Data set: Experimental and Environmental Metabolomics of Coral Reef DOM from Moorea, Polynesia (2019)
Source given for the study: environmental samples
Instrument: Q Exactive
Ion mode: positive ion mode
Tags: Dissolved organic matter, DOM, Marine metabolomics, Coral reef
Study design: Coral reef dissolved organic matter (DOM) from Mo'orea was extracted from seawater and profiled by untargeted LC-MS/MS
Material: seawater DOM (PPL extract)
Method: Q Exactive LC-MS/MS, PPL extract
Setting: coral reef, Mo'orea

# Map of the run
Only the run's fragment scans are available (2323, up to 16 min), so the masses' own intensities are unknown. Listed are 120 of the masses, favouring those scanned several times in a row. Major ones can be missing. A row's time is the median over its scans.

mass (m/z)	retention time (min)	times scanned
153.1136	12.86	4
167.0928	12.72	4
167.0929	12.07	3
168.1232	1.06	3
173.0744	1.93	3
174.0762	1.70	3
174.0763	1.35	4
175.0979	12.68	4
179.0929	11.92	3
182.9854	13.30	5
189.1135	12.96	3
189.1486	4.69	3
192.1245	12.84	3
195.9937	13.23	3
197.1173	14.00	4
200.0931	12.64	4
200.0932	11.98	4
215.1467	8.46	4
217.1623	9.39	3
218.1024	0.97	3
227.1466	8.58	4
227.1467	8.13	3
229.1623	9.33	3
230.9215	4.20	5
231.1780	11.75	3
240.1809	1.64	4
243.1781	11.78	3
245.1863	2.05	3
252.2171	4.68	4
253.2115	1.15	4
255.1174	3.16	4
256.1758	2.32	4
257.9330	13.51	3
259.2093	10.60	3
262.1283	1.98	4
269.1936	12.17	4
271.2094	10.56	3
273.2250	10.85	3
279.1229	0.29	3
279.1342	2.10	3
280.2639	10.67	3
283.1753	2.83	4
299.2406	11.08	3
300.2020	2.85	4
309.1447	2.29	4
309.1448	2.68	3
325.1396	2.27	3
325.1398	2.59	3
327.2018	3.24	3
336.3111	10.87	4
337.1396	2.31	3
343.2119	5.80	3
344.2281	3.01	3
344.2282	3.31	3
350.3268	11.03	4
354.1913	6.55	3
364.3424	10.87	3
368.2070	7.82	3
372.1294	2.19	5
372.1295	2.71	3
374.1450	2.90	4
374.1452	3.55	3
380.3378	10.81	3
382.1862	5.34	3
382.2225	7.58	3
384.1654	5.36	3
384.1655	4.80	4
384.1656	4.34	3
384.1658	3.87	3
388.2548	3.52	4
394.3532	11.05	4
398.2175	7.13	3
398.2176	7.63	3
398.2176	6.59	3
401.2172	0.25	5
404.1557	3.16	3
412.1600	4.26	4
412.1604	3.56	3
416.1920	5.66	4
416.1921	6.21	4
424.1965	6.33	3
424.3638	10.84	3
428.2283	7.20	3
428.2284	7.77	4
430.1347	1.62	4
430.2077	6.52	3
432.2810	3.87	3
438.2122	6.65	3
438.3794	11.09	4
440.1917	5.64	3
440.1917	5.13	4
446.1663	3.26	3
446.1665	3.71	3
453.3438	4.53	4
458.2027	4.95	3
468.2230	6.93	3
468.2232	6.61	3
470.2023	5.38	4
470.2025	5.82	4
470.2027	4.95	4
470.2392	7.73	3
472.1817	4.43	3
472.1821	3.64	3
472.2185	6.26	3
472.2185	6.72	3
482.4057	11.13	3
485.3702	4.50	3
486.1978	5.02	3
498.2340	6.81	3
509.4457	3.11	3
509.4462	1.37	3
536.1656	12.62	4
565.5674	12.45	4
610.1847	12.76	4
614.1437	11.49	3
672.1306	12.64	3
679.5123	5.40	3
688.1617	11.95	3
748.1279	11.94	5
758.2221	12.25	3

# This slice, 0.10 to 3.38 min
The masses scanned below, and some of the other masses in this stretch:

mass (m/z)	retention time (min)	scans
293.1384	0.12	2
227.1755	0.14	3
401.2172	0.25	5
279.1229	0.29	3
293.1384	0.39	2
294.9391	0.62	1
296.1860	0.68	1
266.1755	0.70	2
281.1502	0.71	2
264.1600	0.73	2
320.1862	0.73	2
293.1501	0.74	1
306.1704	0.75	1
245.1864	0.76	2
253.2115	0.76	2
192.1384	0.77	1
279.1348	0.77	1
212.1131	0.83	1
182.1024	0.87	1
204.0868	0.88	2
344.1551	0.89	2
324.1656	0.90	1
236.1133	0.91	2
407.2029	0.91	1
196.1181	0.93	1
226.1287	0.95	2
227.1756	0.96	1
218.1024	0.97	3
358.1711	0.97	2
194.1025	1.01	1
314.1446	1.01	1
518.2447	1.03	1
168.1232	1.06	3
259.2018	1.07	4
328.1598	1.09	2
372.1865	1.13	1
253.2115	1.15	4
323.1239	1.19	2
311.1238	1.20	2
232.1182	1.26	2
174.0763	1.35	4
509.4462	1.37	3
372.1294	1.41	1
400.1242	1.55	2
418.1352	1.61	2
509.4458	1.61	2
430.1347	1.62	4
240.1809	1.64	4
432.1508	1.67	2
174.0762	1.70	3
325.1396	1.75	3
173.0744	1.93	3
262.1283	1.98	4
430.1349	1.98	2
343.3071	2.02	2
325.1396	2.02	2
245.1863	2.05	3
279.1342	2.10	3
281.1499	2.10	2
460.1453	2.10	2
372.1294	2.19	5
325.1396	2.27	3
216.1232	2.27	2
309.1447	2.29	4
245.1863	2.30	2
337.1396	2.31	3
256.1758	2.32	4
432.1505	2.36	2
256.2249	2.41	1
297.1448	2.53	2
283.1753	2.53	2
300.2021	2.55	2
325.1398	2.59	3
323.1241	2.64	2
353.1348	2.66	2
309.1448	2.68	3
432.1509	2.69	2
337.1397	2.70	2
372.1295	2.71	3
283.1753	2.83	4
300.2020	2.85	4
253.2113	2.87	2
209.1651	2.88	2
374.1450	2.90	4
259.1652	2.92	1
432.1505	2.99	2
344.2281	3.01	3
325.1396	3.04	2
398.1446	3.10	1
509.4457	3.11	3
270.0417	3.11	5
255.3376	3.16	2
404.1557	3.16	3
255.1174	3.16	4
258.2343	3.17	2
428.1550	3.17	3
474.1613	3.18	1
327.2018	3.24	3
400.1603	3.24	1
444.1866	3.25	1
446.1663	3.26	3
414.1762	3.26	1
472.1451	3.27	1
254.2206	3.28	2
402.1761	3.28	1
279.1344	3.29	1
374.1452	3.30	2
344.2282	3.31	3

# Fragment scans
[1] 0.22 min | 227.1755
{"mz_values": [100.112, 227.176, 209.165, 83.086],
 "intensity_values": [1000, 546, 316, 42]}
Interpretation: Ion formula C12H23N2O2+; adduct and structure open. (p = 1.00).
Peak formulas, by exact mass: 227.176: precursor; 209.165: C12H21N2O+ (H2O lost); 100.112: C6H14N+; 83.086: C6H11+

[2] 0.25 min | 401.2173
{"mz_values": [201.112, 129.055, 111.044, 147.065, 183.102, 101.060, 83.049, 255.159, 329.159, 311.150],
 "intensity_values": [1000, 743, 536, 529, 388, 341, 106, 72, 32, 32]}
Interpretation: Ion formula C20H33O8+; adduct and structure open. (p = 1.00). Class: Carboxylic acids and derivatives.
Peak formulas, by exact mass: 255.159: C14H23O4+; 201.112: C10H17O4+; 183.102: C10H15O3+; 147.065: C6H11O4+; 129.055: C6H9O3+; 111.044: C6H7O2+; 101.060: C5H9O2+; 83.049: C5H7O+

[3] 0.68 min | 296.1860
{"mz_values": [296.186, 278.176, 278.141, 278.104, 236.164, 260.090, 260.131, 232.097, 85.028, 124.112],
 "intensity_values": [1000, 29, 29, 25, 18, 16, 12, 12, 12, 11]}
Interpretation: Ion formula C16H26NO4+; adduct and structure open. (p = 0.95).
Peak formulas, by exact mass: 296.186: precursor; 278.176: C16H24NO3+ (H2O lost); 236.164: C14H22NO2+ (C2H4O2 lost); 124.112: C8H14N+; 85.028: C4H5O2+

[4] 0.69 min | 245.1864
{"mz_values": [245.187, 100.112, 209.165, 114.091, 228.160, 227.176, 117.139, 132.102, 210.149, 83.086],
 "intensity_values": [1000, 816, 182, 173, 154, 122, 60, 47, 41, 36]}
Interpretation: Ion formula C12H25N2O3+; adduct and structure open. (p = 1.00).
Peak formulas, by exact mass: 245.187: precursor; 228.160: C12H22NO3+ (NH3 lost); 227.176: C12H23N2O2+ (H2O lost); 210.149: C12H20NO2+ (H2O + NH3 lost); 209.165: C12H21N2O+ (2 H2O lost); 132.102: C6H14NO2+; 117.139: C6H17N2+; 114.091: C6H12NO+; 100.112: C6H14N+; 83.086: C6H11+

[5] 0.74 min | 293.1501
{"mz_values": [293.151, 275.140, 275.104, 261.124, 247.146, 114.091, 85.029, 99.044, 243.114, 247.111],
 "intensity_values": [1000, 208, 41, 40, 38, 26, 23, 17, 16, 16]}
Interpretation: Ion formula C15H21N2O4+; adduct and structure open. (p = 1.00).
Peak formulas, by exact mass: 293.151: precursor; 275.140: C15H19N2O3+ (H2O lost); 261.124: C14H17N2O3+ (CH4O lost); 114.091: C6H12NO+; 99.044: C5H7O2+; 85.029: C4H5O2+

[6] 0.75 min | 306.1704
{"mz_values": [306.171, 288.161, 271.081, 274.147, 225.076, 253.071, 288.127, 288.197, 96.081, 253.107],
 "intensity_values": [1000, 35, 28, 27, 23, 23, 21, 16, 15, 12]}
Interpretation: Ion formula C17H24NO4+; adduct and structure open. (p = 0.91).
Peak formulas, by exact mass: 306.171: precursor; 288.161: C17H22NO3+ (H2O lost); 96.081: C6H10N+

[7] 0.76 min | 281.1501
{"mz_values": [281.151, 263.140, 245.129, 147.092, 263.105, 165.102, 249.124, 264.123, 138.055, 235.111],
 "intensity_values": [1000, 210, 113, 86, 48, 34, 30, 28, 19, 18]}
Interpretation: Ion formula C14H21N2O4+; adduct and structure open. (p = 0.99).
Peak formulas, by exact mass: 281.151: precursor; 264.123: C14H18NO4+ (NH3 lost); 263.140: C14H19N2O3+ (H2O lost); 249.124: C13H17N2O3+ (CH4O lost); 245.129: C14H17N2O2+ (2 H2O lost); 165.102: C9H13N2O+; 147.092: C9H11N2+; 138.055: C7H8NO2+

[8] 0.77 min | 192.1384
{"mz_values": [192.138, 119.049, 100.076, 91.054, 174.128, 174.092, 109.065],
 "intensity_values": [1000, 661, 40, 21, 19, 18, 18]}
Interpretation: Ion formula C12H18NO+; adduct and structure open. (p = 1.00). Class: Benzene and substituted derivatives.
Peak formulas, by exact mass: 192.138: precursor; 119.049: C8H7O+ (C4H11N lost); 100.076: C5H10NO+ (C7H8 lost)

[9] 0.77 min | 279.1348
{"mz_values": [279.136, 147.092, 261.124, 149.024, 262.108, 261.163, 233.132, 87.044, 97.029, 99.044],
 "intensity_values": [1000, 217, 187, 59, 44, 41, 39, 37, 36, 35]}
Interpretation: Ion C14H19N2O4+, likely [M+H]+ of C14H18N2O4; structure open. (p = 0.72).
Peak formulas, by exact mass: 279.136: precursor; 262.108: C14H16NO4+ (NH3 lost); 261.124: C14H17N2O3+ (H2O lost); 149.024: C8H5O3+; 147.092: C9H11N2+; 99.044: C5H7O2+; 97.029: C5H5O2+; 87.044: C4H7O2+

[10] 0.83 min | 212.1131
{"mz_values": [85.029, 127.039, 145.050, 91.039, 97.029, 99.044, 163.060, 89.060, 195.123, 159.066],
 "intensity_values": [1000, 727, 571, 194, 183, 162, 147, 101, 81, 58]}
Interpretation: Ion C7H18NO6+, likely [M+NH4]+ of C7H14O6; structure open. (p = 0.97). Class: Organooxygen compounds.
Structure candidates for C7H14O6 [M+NH4]+, most likely first: Methyl beta-galactoside, COC1OC(CO)C(O)C(O)C1O (50%); 1-(5-hydroxy-4-methoxy-1,3-dioxan-2-yl)ethane-1,2-diol, COC1OC(C(O)CO)OCC1O (11%); not listed (39%)
Peak formulas, by exact mass: 163.060: C6H11O5+; 159.066: C7H11O4+ (2 H2O + NH3 lost); 145.050: C6H9O4+; 127.039: C6H7O3+; 99.044: C5H7O2+; 97.029: C5H5O2+; 91.039: C3H7O3+; 89.060: C4H9O2+; 85.029: C4H5O2+

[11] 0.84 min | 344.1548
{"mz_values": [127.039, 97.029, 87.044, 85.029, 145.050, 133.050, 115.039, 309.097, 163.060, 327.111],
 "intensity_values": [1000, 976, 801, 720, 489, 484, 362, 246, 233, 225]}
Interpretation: Ion C12H26NO10+, likely [M+NH4]+ of C12H22O10; structure open. (p = 0.96). Class: Organooxygen compounds.
Peak formulas, by exact mass: 163.060: C6H11O5+; 145.050: C6H9O4+; 133.050: C5H9O4+; 127.039: C6H7O3+; 115.039: C5H7O3+; 97.029: C5H5O2+; 87.044: C4H7O2+; 85.029: C4H5O2+

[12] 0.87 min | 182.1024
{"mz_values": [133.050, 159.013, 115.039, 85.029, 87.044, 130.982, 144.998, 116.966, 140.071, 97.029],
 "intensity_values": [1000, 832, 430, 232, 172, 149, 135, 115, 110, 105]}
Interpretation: Ion C6H16NO5+, likely [M+NH4]+ of C6H12O5; structure open. (p = 0.98).
Peak formulas, by exact mass: 133.050: C5H9O4+; 115.039: C5H7O3+; 97.029: C5H5O2+; 87.044: C4H7O2+; 85.029: C4H5O2+

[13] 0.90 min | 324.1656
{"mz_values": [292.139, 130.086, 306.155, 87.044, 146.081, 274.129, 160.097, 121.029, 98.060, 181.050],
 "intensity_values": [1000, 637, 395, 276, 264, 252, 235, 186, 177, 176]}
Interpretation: Ion formula C13H26NO8+; adduct and structure open. (p = 1.00).
Peak formulas, by exact mass: 306.155: C13H24NO7+ (H2O lost); 292.139: C12H22NO7+ (CH4O lost); 274.129: C12H20NO6+; 160.097: C7H14NO3+; 146.081: C6H12NO3+; 130.086: C6H12NO2+; 121.029: C7H5O2+; 98.060: C5H8NO+; 87.044: C4H7O2+

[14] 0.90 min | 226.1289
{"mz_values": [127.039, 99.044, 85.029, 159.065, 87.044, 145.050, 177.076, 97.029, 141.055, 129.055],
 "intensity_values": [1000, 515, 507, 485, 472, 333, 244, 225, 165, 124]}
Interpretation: Ion C8H20NO6+, likely [M+NH4]+ of C8H16O6; structure open. (p = 0.99).
Peak formulas, by exact mass: 177.076: C7H13O5+; 159.065: C7H11O4+; 145.050: C6H9O4+; 141.055: C7H9O3+; 129.055: C6H9O3+; 127.039: C6H7O3+; 99.044: C5H7O2+; 97.029: C5H5O2+; 87.044: C4H7O2+; 85.029: C4H5O2+

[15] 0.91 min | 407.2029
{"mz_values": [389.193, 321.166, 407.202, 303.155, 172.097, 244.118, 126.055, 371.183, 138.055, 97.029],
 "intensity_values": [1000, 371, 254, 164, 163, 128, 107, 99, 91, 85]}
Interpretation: Formula C17H30N2O9 ([M+H]+), rings plus double bonds: 4. No structure assigned.
Peak formulas, by exact mass: 407.202: precursor; 389.193: C17H29N2O8+ (H2O lost); 321.166: C13H25N2O7+ (C4H6O2 lost); 303.155: C13H23N2O6+; 244.118: C11H18NO5+; 172.097: C8H14NO3+; 138.055: C7H8NO2+; 126.055: C6H8NO2+; 97.029: C5H5O2+

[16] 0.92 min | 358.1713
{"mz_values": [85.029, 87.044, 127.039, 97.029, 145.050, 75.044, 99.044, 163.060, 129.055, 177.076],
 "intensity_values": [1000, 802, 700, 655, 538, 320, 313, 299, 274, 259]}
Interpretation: Ion C13H28NO10+, likely [M+NH4]+ of C13H24O10; structure open. (p = 0.99). Class: Organooxygen compounds.
Peak formulas, by exact mass: 177.076: C7H13O5+; 163.060: C6H11O5+; 145.050: C6H9O4+; 129.055: C6H9O3+; 127.039: C6H7O3+; 99.044: C5H7O2+; 97.029: C5H5O2+; 87.044: C4H7O2+; 85.029: C4H5O2+; 75.044: C3H7O2+

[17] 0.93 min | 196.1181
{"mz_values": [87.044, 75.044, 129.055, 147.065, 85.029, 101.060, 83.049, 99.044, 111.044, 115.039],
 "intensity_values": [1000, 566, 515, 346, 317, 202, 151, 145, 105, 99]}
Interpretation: Ion C7H18NO5+, likely [M+NH4]+ of C7H14O5; structure open. (p = 0.97). Class: Organooxygen compounds.
Structure candidates for C7H14O5 [M+NH4]+, most likely first: 2-(dimethoxymethyl)oxolane-3,4-diol, COC(OC)C1OCC(O)C1O (4%); 5-(hydroxymethyl)-2,4-dimethoxyoxolan-3-ol, COC1OC(CO)C(OC)C1O (3%); 2-(hydroxymethyl)-4,5-dimethoxyoxolan-3-ol, COC1OC(CO)C(O)C1OC (3%); not listed (90%)
Peak formulas, by exact mass: 147.065: C6H11O4+; 129.055: C6H9O3+; 115.039: C5H7O3+; 111.044: C6H7O2+; 101.060: C5H9O2+; 99.044: C5H7O2+; 87.044: C4H7O2+; 85.029: C4H5O2+; 83.049: C5H7O+; 75.044: C3H7O2+

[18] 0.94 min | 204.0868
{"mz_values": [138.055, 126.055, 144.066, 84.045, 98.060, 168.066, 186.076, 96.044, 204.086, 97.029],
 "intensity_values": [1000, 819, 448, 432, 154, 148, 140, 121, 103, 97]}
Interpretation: Ion formula C8H14NO5+; adduct and structure open. Possibly formed in the source. (p = 1.00).
Peak formulas, by exact mass: 204.086: precursor; 186.076: C8H12NO4+ (H2O lost); 168.066: C8H10NO3+ (2 H2O lost); 144.066: C6H10NO3+ (C2H4O2 lost); 138.055: C7H8NO2+; 126.055: C6H8NO2+ (C2H6O3 lost); 98.060: C5H8NO+; 97.029: C5H5O2+; 96.044: C5H6NO+; 84.045: C4H6NO+

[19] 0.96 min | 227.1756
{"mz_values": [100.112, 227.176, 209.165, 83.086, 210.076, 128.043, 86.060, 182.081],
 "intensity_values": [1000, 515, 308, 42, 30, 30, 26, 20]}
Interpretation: Ion formula C12H23N2O2+; adduct and structure open. (p = 1.00).
Peak formulas, by exact mass: 227.176: precursor; 209.165: C12H21N2O+ (H2O lost); 100.112: C6H14N+; 83.086: C6H11+

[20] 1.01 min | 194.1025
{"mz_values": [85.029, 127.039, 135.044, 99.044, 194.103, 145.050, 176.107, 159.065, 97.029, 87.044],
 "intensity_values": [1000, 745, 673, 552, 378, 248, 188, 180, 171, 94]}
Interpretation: Ion C7H16NO5+, likely [M+NH4]+ of C7H12O5; structure open. (p = 0.98).
Peak formulas, by exact mass: 194.103: precursor; 159.065: C7H11O4+ (H2O + NH3 lost); 145.050: C6H9O4+; 127.039: C6H7O3+; 99.044: C5H7O2+; 97.029: C5H5O2+; 87.044: C4H7O2+; 85.029: C4H5O2+

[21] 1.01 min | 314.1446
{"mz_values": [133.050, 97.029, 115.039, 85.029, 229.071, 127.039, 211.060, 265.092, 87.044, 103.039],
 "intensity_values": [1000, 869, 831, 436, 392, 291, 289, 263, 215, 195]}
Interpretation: Ion C11H24NO9+, likely [M+NH4]+ of C11H20O9; structure open. (p = 0.96). Class: Organooxygen compounds.
Peak formulas, by exact mass: 265.092: C10H17O8+; 229.071: C10H13O6+; 211.060: C10H11O5+; 133.050: C5H9O4+; 127.039: C6H7O3+; 115.039: C5H7O3+; 103.039: C4H7O3+; 97.029: C5H5O2+; 87.044: C4H7O2+; 85.029: C4H5O2+

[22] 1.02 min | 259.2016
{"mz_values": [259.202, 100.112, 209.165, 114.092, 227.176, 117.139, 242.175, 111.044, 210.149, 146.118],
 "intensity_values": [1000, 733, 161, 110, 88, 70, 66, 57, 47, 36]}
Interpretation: Ion C13H27N2O3+, likely [M+H]+ of C13H26N2O3; structure open. (p = 0.97).
Structure candidates for C13H26N2O3 [M+H]+, most likely first: methyl 6-(6-aminohexylamino)-6-oxohexanoate, COC(=O)CCCCC(=O)NCCCCCCN (45%); 7-(6-aminohexylamino)-7-oxoheptanoic acid, NCCCCCCNC(=O)CCCCCC(=O)O (18%); not listed (37%)
Peak formulas, by exact mass: 259.202: precursor; 242.175: C13H24NO3+ (NH3 lost); 227.176: C12H23N2O2+ (CH4O lost); 210.149: C12H20NO2+; 209.165: C12H21N2O+; 146.118: C7H16NO2+; 117.139: C6H17N2+; 114.092: C6H12NO+; 111.044: C6H7O2+; 100.112: C6H14N+

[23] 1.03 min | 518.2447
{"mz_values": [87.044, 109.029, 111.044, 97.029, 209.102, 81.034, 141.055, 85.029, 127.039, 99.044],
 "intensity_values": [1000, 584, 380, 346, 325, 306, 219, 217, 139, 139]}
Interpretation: Ion C20H40NO14+, likely [M+NH4]+ of C20H36O14; structure open. (p = 0.98). Class: Organooxygen compounds.
Peak formulas, by exact mass: 209.102: C8H17O6+; 141.055: C7H9O3+; 127.039: C6H7O3+; 111.044: C6H7O2+; 109.029: C6H5O2+; 99.044: C5H7O2+; 97.029: C5H5O2+; 87.044: C4H7O2+; 85.029: C4H5O2+; 81.034: C5H5O+

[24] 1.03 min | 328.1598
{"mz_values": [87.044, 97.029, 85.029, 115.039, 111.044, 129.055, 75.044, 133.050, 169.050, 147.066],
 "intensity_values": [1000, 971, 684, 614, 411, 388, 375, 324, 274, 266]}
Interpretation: Ion C12H26NO9+, likely [M+NH4]+ of C12H22O9; structure open. (p = 0.98). Class: Organooxygen compounds.
Peak formulas, by exact mass: 169.050: C8H9O4+; 147.066: C6H11O4+; 133.050: C5H9O4+; 129.055: C6H9O3+; 115.039: C5H7O3+; 111.044: C6H7O2+; 97.029: C5H5O2+; 87.044: C4H7O2+; 85.029: C4H5O2+; 75.044: C3H7O2+

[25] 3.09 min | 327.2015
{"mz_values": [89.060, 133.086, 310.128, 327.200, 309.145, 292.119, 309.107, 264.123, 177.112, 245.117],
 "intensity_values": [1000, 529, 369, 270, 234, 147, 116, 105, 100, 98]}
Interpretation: [M+H]+ of C14H30O8; a weak lead is heptaethylene glycol, OCCOCCOCCOCCOCCOCCOCCO or something close to it. (p = 0.67).
Structure candidates for C14H30O8 [M+H]+, most likely first: heptaethylene glycol, OCCOCCOCCOCCOCCOCCOCCO (13%); not listed (87%)
Peak formulas, by exact mass: 327.200: precursor; 177.112: C8H17O4+; 133.086: C6H13O3+; 89.060: C4H9O2+

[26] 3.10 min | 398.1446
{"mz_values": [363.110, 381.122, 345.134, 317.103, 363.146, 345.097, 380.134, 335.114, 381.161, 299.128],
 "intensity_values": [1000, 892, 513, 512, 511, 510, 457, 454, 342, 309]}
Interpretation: Neutral losses: H2O to 380.134. No confident formula. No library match.

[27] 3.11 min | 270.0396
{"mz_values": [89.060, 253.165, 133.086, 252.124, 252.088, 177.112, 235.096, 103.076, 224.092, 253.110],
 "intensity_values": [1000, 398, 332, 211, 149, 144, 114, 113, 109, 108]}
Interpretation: Fragments with one fitting formula: 133.086 C6H13O3+, 103.076 C5H11O2+, 89.060 C4H9O2+. Often a marker: 133.086 (polyethylene glycol unit), 89.060 (polyethylene glycol unit); isomers are possible. No confident formula. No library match.

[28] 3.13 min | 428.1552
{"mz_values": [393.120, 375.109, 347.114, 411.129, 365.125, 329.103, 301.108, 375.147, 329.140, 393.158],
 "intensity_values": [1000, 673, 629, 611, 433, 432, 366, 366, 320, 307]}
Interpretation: Ion C19H26NO10+, likely [M+NH4]+ of C19H22O10; structure open. (p = 0.90).
Peak formulas, by exact mass: 411.129: C19H23O10+ (NH3 lost); 375.109: C19H19O8+ (2 H2O + NH3 lost); 347.114: C18H19O7+; 329.103: C18H17O6+; 301.108: C17H17O5+

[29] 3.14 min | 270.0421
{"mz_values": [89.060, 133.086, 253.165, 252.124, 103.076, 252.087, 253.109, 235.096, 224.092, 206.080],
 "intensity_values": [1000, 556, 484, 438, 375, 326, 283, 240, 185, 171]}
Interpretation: Fragments with one fitting formula: 89.060 C4H9O2+. Often a marker: 89.060 (polyethylene glycol unit); isomers are possible. No confident formula. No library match.

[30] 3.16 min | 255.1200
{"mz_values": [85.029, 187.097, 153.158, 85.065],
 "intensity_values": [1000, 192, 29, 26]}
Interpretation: Best ion formula, uncertain: C11H20NaO5+. This ion alone may not settle the call. (p = 0.65).
Peak formulas, by exact mass: 187.097: C9H15O4+ (C2H5NaO lost); 85.029: C4H5O2+

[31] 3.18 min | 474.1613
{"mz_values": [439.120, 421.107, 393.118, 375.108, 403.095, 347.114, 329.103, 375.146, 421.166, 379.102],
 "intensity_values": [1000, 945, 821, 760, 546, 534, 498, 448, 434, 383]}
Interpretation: Ion formula C20H28NO12+; adduct and structure open. (p = 0.97).
Peak formulas, by exact mass: 393.118: C19H21O9+; 379.102: C18H19O9+; 375.108: C19H19O8+; 347.114: C18H19O7+; 329.103: C18H17O6+

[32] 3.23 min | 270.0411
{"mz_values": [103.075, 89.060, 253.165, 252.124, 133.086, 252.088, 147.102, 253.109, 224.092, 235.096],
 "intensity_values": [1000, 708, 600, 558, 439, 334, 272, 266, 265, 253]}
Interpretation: Fragments with one fitting formula: 89.060 C4H9O2+. Often a marker: 89.060 (polyethylene glycol unit); isomers are possible. No confident formula. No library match.

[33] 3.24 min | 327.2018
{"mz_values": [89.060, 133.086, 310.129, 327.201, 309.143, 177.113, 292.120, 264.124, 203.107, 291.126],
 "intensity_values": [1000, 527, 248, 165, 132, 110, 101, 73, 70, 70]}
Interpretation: [M+H]+ of C14H30O8; a weak lead is heptaethylene glycol, OCCOCCOCCOCCOCCOCCOCCO or something close to it. (p = 0.68).
Structure candidates for C14H30O8 [M+H]+, most likely first: heptaethylene glycol, OCCOCCOCCOCCOCCOCCOCCO (14%); not listed (86%)
Peak formulas, by exact mass: 327.201: precursor; 177.113: C8H17O4+; 133.086: C6H13O3+; 89.060: C4H9O2+

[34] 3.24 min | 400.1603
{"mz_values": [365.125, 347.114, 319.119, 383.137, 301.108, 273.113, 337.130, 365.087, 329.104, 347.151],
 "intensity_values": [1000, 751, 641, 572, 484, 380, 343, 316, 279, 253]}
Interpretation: Ion C18H26NO9+, likely [M+NH4]+ of C18H22O9; structure open.

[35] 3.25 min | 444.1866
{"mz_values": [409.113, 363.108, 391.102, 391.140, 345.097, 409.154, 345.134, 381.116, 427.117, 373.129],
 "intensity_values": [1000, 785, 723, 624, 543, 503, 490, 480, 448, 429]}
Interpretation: Ion C20H30NO10+, likely [M+NH4]+ of C20H26O10; structure open. (p = 0.95).
Peak formulas, by exact mass: 391.140: C20H23O8+ (2 H2O + NH3 lost); 373.129: C20H21O7+; 363.108: C18H19O8+; 345.134: C19H21O6+; 345.097: C18H17O7+

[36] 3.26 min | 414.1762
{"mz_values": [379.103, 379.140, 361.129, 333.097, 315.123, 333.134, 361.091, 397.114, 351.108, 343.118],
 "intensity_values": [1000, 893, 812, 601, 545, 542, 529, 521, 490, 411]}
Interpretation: Ion C19H28NO9+, likely [M+NH4]+ of C19H24O9; structure open. (p = 0.99).
Peak formulas, by exact mass: 379.140: C19H23O8+ (H2O + NH3 lost); 361.129: C19H21O7+ (2 H2O + NH3 lost); 351.108: C17H19O8+; 343.118: C19H19O6+; 333.134: C18H21O6+; 333.097: C17H17O7+; 315.123: C18H19O5+

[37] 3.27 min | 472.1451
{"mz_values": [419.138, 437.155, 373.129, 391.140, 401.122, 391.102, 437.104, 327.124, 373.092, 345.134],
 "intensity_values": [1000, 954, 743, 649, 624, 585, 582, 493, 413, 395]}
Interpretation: Best ion formula, uncertain: C20H26NO12+. (p = 0.79).
Peak formulas, by exact mass: 391.102: C19H19O9+; 373.092: C19H17O8+; 345.134: C19H21O6+; 327.124: C19H19O5+

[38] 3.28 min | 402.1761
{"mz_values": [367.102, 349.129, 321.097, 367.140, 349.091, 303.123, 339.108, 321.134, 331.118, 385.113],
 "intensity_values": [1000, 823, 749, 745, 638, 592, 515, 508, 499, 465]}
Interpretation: Ion C18H28NO9+, likely [M+NH4]+ of C18H24O9; structure open. (p = 0.98).
Peak formulas, by exact mass: 367.140: C18H23O8+ (H2O + NH3 lost); 349.129: C18H21O7+ (2 H2O + NH3 lost); 339.108: C16H19O8+; 331.118: C18H19O6+; 321.134: C17H21O6+; 321.097: C16H17O7+; 303.123: C17H19O5+

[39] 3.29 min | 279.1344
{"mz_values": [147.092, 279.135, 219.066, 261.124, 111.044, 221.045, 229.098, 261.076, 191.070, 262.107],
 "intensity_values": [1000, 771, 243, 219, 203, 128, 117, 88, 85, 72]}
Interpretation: [M+H]+ of C14H18N2O4; best candidate, uncertain: alpha-ribazole, Cc1cc2ncn(C3OC(CO)C(O)C3O)c2cc1C. (p = 0.65).
Structure candidates for C14H18N2O4 [M+H]+, most likely first: alpha-ribazole, Cc1cc2ncn(C3OC(CO)C(O)C3O)c2cc1C (65%); not listed (35%)
Peak formulas, by exact mass: 279.135: precursor; 262.107: C14H16NO4+ (NH3 lost); 261.124: C14H17N2O3+ (H2O lost); 229.098: C13H13N2O2+; 219.066: C12H11O4+ (C2H8N2 lost); 191.070: C11H11O3+ (C3H8N2O lost); 147.092: C9H11N2+; 111.044: C6H7O2+

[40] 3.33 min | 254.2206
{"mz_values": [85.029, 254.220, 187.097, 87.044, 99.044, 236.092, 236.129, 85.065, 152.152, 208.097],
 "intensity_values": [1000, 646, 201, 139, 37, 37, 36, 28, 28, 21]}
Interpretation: No confident formula. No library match.

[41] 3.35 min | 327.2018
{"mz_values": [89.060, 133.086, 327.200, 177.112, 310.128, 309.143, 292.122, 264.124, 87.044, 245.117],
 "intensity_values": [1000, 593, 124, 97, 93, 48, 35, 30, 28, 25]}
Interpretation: Likely heptaethylene glycol, OCCOCCOCCOCCOCCOCCOCCO or a close isomer (C14H30O8, [M+H]+). (p = 0.70).
Structure candidates for C14H30O8 [M+H]+, most likely first: heptaethylene glycol, OCCOCCOCCOCCOCCOCCOCCO (14%); not listed (86%)
Peak formulas, by exact mass: 327.200: precursor; 177.112: C8H17O4+; 133.086: C6H13O3+; 89.060: C4H9O2+

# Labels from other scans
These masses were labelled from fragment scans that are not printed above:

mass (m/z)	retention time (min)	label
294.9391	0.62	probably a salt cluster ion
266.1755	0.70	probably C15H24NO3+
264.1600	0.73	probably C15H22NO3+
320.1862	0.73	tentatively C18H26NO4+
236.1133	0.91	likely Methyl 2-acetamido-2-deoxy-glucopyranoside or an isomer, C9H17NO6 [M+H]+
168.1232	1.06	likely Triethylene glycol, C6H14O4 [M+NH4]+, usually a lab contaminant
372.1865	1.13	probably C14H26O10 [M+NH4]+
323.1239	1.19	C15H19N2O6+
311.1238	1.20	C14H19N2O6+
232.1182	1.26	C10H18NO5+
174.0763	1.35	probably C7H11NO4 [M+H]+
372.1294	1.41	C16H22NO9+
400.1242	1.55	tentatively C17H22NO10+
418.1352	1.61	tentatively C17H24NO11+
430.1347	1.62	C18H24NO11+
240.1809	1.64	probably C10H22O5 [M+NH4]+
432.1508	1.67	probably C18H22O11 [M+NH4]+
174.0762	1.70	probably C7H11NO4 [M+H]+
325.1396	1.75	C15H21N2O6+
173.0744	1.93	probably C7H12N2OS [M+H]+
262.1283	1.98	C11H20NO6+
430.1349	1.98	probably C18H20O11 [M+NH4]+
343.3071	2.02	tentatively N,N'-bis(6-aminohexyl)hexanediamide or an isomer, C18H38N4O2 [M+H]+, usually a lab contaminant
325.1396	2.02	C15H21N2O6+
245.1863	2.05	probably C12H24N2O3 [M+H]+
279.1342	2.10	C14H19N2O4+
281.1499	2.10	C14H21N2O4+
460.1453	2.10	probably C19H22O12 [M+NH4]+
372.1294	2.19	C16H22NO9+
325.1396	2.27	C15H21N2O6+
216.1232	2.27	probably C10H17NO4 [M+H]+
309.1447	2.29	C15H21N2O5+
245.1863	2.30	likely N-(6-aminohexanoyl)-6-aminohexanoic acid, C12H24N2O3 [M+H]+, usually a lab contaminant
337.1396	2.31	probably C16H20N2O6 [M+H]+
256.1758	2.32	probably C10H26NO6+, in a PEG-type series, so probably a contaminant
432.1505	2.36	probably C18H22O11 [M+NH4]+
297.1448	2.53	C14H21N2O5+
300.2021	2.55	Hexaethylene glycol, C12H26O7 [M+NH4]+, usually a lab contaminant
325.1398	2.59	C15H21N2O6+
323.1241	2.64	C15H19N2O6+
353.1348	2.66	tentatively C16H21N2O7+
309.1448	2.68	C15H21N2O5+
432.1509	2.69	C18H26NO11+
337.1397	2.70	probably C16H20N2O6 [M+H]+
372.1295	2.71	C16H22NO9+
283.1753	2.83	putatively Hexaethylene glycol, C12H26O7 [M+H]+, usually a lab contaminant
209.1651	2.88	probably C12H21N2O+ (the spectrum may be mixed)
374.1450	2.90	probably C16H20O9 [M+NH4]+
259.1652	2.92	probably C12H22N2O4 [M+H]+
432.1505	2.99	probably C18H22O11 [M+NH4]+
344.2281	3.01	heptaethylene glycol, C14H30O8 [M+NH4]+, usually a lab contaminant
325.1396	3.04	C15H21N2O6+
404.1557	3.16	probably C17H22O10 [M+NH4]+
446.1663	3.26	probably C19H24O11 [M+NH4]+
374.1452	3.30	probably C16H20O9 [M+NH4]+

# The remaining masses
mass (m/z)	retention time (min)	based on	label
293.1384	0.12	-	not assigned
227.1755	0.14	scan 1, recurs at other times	C12H23N2O2+ (perhaps background, or a peak's tail)
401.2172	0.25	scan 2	C20H33O8+
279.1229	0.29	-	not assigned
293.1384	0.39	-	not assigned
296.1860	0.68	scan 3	C16H26NO4+
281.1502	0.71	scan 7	C14H21N2O4+
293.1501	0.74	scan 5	C15H21N2O4+
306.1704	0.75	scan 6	C17H24NO4+
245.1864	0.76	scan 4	C12H25N2O3+
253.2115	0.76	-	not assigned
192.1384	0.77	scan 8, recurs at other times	C12H18NO+ (perhaps background, or a peak's tail)
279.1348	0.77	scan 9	probably C14H18N2O4 [M+H]+
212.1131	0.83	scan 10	probably C7H14O6 [M+NH4]+
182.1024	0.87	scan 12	probably C6H12O5 [M+NH4]+
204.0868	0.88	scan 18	C8H14NO5+
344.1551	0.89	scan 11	probably C12H22O10 [M+NH4]+
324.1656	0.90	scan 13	C13H26NO8+
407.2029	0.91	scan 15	probably C17H30N2O9 [M+H]+
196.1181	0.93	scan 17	probably C7H14O5 [M+NH4]+
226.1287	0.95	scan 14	probably C8H16O6 [M+NH4]+
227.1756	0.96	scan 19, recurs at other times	C12H23N2O2+ (perhaps background, or a peak's tail)
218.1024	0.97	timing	probably [M+H-H2O]+ of the molecule that gives 236.1133 (likely Methyl 2-acetamido-2-deoxy-glucopyranoside or an isomer)
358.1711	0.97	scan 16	probably C13H24O10 [M+NH4]+
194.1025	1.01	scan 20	probably C7H12O5 [M+NH4]+
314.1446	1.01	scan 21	probably C11H20O9 [M+NH4]+
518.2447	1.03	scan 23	probably C20H36O14 [M+NH4]+
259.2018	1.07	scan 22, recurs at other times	probably C13H26N2O3 [M+H]+ (perhaps background, or a peak's tail)
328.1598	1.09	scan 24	probably C12H22O9 [M+NH4]+
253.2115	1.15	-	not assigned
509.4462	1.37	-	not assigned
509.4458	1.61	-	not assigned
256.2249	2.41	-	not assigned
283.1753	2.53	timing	probably [M+H]+ of the molecule that gives 300.2021 (Hexaethylene glycol), usually a lab contaminant
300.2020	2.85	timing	probably [M+NH4]+ of the molecule that gives 283.1753 (putatively Hexaethylene glycol), usually a lab contaminant
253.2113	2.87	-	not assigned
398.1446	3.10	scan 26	not assigned
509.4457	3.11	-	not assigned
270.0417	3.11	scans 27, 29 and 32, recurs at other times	not assigned (perhaps background, or a peak's tail)
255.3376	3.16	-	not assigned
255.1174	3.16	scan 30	tentatively C11H20NaO5+
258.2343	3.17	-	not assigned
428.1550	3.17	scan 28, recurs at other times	probably C19H22O10 [M+NH4]+ (perhaps background, or a peak's tail)
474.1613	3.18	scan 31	C20H28NO12+
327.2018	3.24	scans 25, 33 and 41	likely heptaethylene glycol or an isomer, C14H30O8 [M+H]+, usually a lab contaminant
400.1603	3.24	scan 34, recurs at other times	probably C18H22O9 [M+NH4]+ (perhaps background, or a peak's tail)
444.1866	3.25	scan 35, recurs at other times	probably C20H26O10 [M+NH4]+ (perhaps background, or a peak's tail)
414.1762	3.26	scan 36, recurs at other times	probably C19H24O9 [M+NH4]+ (perhaps background, or a peak's tail)
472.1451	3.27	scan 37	tentatively C20H26NO12+
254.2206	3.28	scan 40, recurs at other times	not assigned (perhaps background, or a peak's tail)
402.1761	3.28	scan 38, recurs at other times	probably C18H24O9 [M+NH4]+ (perhaps background, or a peak's tail)
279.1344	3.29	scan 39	tentatively alpha-ribazole, C14H18N2O4 [M+H]+
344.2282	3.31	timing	probably [M+NH4]+ of the molecule that gives 327.2018 (likely heptaethylene glycol or an isomer), usually a lab contaminant

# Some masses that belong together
- At 0.91 min, 2 masses probably come from one molecule, likely Methyl 2-acetamido-2-deoxy-glucopyranoside or an isomer (C9H17NO6): 236.1133 [M+H]+ and 218.1024 [M+H-H2O]+.
- At 2.55 min, 2 masses probably come from one molecule, Hexaethylene glycol (C12H26O7), usually a lab contaminant: 300.2021 [M+NH4]+ and 283.1753 [M+H]+.
- At 2.83 min, 2 masses probably come from one molecule, putatively Hexaethylene glycol (C12H26O7), usually a lab contaminant: 283.1753 [M+H]+ and 300.2020 [M+NH4]+.
- At 3.24 min, 2 masses probably come from one molecule, likely heptaethylene glycol or an isomer (C14H30O8), usually a lab contaminant: 327.2018 [M+H]+ and 344.2282 [M+NH4]+.